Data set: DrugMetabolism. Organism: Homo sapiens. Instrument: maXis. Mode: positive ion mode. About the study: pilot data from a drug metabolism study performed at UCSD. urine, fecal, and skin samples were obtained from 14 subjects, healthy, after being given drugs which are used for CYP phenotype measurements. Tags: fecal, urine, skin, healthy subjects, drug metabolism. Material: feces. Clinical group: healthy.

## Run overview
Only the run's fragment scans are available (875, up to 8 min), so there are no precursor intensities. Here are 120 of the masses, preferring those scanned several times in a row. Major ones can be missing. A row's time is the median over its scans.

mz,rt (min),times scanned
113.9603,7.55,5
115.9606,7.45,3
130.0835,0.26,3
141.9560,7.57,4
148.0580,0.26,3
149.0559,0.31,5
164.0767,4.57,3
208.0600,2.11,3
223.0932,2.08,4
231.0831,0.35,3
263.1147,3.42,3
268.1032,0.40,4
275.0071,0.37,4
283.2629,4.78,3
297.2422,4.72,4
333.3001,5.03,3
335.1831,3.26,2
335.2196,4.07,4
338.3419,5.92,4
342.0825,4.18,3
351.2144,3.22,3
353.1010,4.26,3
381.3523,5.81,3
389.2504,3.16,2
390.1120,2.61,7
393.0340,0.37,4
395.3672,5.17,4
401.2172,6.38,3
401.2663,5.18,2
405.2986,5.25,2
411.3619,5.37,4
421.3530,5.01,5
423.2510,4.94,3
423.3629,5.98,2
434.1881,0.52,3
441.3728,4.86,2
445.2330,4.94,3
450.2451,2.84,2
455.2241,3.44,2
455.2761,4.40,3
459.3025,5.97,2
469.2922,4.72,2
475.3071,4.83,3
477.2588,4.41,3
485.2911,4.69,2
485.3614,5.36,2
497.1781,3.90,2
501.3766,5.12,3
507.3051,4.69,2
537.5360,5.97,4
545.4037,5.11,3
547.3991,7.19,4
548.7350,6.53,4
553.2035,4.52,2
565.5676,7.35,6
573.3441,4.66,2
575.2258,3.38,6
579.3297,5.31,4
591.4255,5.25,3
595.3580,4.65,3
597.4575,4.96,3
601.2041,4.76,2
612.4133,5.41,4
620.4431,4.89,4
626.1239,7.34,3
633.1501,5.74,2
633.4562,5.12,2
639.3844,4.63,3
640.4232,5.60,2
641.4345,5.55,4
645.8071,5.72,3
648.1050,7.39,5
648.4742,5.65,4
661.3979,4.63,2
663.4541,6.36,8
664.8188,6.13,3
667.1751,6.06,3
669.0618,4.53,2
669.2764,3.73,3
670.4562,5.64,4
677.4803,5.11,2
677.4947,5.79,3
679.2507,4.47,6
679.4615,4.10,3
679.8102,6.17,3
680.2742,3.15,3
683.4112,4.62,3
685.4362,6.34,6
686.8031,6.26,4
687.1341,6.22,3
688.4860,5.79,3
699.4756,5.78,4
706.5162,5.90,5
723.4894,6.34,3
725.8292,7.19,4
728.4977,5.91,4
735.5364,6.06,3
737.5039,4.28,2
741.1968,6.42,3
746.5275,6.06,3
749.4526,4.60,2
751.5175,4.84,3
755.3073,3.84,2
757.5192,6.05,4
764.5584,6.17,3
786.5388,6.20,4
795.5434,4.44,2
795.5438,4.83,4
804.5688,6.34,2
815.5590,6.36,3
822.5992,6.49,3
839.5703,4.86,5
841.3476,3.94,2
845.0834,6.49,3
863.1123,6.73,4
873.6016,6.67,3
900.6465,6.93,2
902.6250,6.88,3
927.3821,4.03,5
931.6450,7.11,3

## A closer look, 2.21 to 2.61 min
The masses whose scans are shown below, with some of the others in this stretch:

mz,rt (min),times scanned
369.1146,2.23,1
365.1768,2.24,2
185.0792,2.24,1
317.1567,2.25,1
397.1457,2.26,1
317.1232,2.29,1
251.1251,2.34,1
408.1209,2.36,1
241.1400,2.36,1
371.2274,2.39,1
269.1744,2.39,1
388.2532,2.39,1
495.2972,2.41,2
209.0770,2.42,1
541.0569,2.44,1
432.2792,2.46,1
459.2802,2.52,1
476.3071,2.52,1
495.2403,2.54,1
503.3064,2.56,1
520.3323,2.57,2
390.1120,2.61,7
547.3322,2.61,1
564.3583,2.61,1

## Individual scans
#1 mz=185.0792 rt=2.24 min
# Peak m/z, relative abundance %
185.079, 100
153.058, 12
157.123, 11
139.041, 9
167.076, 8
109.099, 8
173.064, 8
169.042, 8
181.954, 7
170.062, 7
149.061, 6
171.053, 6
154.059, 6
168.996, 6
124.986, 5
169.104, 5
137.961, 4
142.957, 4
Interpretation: The ion is C9H13O4+. A better scan would help confirm this.

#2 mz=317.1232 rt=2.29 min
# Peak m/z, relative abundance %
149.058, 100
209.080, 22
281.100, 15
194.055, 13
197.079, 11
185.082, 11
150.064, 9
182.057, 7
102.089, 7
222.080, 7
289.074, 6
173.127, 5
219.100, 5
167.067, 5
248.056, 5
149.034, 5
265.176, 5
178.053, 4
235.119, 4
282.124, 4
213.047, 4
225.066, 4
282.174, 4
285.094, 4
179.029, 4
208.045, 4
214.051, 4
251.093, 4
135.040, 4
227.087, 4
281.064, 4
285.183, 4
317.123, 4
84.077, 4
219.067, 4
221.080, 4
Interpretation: Ion C14H21O8+, likely [M+H]+ of C14H20O8; structure open. A better scan would help confirm this.
Assigned peaks: m/z 317.123 C14H21O8+ precursor | m/z 285.094 C13H17O7+ | m/z 281.100 C14H17O6+ | m/z 219.100 C13H15O3+ | m/z 209.080 C11H13O4+ | m/z 197.079 C10H13O4+ | m/z 149.058 C9H9O2+

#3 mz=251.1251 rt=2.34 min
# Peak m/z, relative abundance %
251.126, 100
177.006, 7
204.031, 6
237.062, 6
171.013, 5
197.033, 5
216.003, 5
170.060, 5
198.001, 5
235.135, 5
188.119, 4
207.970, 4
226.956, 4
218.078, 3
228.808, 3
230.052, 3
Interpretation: Best ion formula, uncertain: C12H20NaO4+. This ion alone may not settle the call.

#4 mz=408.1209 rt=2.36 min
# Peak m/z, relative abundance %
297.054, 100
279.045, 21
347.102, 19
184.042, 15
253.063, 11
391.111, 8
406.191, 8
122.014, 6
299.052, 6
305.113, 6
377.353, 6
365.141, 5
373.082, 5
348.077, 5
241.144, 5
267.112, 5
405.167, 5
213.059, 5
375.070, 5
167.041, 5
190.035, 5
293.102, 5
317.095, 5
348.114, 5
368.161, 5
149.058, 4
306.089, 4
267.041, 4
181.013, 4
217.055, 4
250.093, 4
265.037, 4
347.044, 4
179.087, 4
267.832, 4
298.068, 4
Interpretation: Best ion formula, uncertain: C18H22N3O6S+. This ion alone may not settle the call.
Assigned peaks: m/z 373.082 C18H17N2O5S+ | m/z 348.114 C16H18N3O6+ | m/z 347.102 C17H19N2O4S+ | m/z 317.095 C16H17N2O3S+ | m/z 299.052 C16H11O6+ | m/z 279.045 C17H11O2S+ | m/z 267.112 C16H15N2O2+ | m/z 267.041 C11H11N2O4S+ | m/z 253.063 C11H13N2O3S+ | m/z 190.035 C6H8NO6+ | m/z 184.042 C8H10NO2S+ | m/z 181.013 C8H5O5+ | m/z 149.058 C9H9O2+

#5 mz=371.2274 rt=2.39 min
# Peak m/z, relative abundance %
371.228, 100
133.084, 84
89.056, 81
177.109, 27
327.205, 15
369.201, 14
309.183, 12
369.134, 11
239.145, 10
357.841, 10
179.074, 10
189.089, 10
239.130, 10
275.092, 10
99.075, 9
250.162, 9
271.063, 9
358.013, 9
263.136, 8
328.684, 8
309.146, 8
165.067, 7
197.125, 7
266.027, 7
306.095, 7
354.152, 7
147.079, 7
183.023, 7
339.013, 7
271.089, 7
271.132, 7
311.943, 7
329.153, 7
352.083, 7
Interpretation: The ion is C16H35O9+. A better scan would help confirm this.

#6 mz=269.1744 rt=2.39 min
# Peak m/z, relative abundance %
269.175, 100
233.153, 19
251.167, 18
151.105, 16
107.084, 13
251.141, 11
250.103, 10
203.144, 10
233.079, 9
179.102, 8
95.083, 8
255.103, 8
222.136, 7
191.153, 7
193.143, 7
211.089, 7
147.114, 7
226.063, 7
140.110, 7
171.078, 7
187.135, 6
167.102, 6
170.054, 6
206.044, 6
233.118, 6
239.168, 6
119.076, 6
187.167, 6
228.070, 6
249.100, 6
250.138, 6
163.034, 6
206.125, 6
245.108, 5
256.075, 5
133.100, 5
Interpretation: Best ion formula, uncertain: C15H25O4+.

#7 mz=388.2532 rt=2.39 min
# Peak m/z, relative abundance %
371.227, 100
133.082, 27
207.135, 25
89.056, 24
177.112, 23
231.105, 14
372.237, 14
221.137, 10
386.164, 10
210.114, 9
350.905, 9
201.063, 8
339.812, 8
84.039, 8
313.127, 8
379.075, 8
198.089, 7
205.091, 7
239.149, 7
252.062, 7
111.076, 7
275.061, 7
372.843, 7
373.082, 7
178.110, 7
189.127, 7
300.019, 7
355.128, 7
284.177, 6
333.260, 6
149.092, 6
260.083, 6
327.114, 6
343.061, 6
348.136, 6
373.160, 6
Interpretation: [M+NH4]+ of C16H34O9, probably Octaethylene glycol, OCCOCCOCCOCCOCCOCCOCCOCCO. Likely class: Organooxygen compounds. A better scan would help confirm this.
Chance of each structure for C16H34O9 [M+NH4]+: Octaethylene glycol, OCCOCCOCCOCCOCCOCCOCCOCCO: 0.85 | not listed: 0.15
Assigned peaks: m/z 371.227 C16H35O9+ | m/z 239.149 C10H23O6+ (*OCCOCCOCCOCCOCCO) | m/z 207.135 C13H19O2+ | m/z 189.127 C13H17O+ | m/z 177.112 C8H17O4+ (*CCOCCOCCOCCO)

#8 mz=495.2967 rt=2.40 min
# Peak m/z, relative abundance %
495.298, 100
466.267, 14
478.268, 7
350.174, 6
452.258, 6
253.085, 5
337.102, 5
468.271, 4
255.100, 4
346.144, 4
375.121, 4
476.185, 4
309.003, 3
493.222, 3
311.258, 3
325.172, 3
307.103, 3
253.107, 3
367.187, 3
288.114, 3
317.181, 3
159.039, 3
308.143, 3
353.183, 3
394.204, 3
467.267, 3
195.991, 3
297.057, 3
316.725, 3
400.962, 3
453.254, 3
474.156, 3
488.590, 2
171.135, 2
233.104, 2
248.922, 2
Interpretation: Mass differences fit NH3 to 478.268, C2H4 to 467.267. No formula scored well. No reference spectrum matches.

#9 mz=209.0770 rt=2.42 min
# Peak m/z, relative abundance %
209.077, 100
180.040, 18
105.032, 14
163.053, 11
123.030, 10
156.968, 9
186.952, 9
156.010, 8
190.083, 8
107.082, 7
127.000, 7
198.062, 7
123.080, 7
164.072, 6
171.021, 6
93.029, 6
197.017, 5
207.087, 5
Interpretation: Best ion formula, uncertain: C9H14NaO4+. A better scan would help confirm this.

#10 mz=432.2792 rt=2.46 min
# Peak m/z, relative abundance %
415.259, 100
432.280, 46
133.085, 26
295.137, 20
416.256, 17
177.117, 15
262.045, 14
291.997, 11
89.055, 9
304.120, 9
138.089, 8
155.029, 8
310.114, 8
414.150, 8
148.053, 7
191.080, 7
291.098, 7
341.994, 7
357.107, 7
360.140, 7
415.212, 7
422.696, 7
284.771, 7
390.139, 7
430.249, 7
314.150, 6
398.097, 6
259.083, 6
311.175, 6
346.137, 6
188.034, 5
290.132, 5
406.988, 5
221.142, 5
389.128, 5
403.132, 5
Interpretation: Best ion formula, uncertain: C18H42NO10+. This ion alone may not settle the call.

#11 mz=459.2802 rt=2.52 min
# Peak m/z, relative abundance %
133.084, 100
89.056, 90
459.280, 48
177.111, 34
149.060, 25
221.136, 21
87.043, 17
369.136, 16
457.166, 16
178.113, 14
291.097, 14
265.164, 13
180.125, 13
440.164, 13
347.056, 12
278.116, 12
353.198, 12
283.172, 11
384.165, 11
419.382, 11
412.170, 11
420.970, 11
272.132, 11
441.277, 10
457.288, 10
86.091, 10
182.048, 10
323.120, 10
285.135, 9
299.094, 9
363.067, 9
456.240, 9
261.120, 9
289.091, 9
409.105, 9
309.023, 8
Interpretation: [M+H]+ of C20H42O11, probably decaethylene glycol, OCCOCCOCCOCCOCCOCCOCCOCCOCCOCCO.

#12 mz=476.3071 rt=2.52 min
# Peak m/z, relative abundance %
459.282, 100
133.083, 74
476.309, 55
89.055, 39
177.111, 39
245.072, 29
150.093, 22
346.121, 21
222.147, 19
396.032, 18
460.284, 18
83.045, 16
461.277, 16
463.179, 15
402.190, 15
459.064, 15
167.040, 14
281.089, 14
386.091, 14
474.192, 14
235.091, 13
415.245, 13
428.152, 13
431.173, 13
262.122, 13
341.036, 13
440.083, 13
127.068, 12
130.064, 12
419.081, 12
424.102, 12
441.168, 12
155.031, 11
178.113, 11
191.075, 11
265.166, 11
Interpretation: Elutes with scan 11, and the two masses fit one molecule, C20H42O11, as [M+H]+ there and [M+NH4]+ here. That would make the ion C20H46NO11+.

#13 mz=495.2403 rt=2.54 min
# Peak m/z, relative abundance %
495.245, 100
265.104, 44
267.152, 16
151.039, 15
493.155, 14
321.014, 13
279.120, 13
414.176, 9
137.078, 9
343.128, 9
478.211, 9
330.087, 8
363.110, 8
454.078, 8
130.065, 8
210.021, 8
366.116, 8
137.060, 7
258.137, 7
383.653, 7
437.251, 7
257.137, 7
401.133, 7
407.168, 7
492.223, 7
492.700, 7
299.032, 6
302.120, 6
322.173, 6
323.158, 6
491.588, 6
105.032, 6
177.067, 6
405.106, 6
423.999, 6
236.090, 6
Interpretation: Mass differences fit NH3 to 478.211. Candidate ion formulas, none certain: C27H35N4O3S+ 0.10. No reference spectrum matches.

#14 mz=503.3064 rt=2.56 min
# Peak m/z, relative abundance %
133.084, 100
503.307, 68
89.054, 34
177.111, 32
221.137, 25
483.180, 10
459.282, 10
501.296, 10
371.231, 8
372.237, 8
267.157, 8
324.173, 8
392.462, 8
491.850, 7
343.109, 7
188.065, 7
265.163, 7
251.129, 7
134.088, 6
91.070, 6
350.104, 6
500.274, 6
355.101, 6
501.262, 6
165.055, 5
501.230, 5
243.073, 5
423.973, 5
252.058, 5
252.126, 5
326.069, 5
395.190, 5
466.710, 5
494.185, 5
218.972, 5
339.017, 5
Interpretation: [M+H]+ of C22H46O12, probably undecaethylene glycol, OCCOCCOCCOCCOCCOCCOCCOCCOCCOCCOCCO. Likely class: Organooxygen compounds.
Chance of each structure for C22H46O12 [M+H]+: undecaethylene glycol, OCCOCCOCCOCCOCCOCCOCCOCCOCCOCCOCCO: 0.82 | not listed: 0.18
Assigned peaks: m/z 503.307 C22H47O12+ precursor | m/z 459.282 C20H43O11+ | m/z 267.157 C15H23O4+ | m/z 265.163 C12H25O6+ (*CCOCCOCCOCCOCCOCCO) | m/z 251.129 C14H19O4+ | m/z 221.137 C10H21O5+ (*CCOCCOCCOCCOCCO) | m/z 177.111 C8H17O4+ (*CCOCCOCCOCCO) | m/z 165.055 C9H9O3+ | m/z 133.084 C6H13O3+ (*CCOCCOCCO)

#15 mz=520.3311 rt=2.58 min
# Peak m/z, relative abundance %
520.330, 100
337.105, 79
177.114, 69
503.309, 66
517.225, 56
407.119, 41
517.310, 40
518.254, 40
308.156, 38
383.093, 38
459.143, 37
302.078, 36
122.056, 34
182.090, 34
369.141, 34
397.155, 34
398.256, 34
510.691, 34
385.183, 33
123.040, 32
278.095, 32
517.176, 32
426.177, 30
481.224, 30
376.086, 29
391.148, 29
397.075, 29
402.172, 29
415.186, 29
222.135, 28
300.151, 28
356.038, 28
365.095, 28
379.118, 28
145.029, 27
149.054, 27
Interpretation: Comes out with scan 14, and together they fit one molecule, C22H46O12, as [M+H]+ there and [M+NH4]+ here. So this ion is probably C22H50NO12+.

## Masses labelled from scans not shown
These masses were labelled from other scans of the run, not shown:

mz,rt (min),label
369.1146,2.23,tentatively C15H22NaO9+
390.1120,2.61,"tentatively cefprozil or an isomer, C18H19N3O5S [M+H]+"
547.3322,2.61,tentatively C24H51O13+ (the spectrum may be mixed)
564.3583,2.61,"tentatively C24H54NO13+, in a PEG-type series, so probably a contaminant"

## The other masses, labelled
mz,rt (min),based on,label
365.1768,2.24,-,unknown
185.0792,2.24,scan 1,probably C9H13O4+
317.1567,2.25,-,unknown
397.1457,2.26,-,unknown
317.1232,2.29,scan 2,probably C14H20O8 [M+H]+
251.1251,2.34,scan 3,tentatively C12H20NaO4+
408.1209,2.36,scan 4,tentatively C18H22N3O6S+
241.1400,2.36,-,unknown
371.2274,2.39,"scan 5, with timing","probably [M+H]+ of the molecule that gives 388.2532 (likely Octaethylene glycol), usually a lab contaminant"
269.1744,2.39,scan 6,tentatively C15H25O4+
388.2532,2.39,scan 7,"likely Octaethylene glycol, C16H34O9 [M+NH4]+, usually a lab contaminant"
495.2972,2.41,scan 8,unknown
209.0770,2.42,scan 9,tentatively C9H14NaO4+
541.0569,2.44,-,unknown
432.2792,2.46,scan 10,"tentatively C18H42NO10+, in a PEG-type series, so probably a contaminant"
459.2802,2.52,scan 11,"likely decaethylene glycol, C20H42O11 [M+H]+, usually a lab contaminant"
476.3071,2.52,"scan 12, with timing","probably [M+NH4]+ of the molecule that gives 459.2802 (likely decaethylene glycol), usually a lab contaminant"
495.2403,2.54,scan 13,unknown
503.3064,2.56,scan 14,"likely undecaethylene glycol, C22H46O12 [M+H]+, usually a lab contaminant"
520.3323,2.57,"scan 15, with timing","probably [M+NH4]+ of the molecule that gives 503.3064 (likely undecaethylene glycol), usually a lab contaminant"

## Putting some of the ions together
- At 2.39 min, 2 masses probably come from one molecule, likely Octaethylene glycol (C16H34O9), usually a lab contaminant: 388.2532 [M+NH4]+ and 371.2274 [M+H]+.
- At 2.52 min, 2 masses probably come from one molecule, likely decaethylene glycol (C20H42O11), usually a lab contaminant: 459.2802 [M+H]+ and 476.3071 [M+NH4]+.
- At 2.56 min, 2 masses probably come from one molecule, likely undecaethylene glycol (C22H46O12), usually a lab contaminant: 503.3064 [M+H]+ and 520.3323 [M+NH4]+.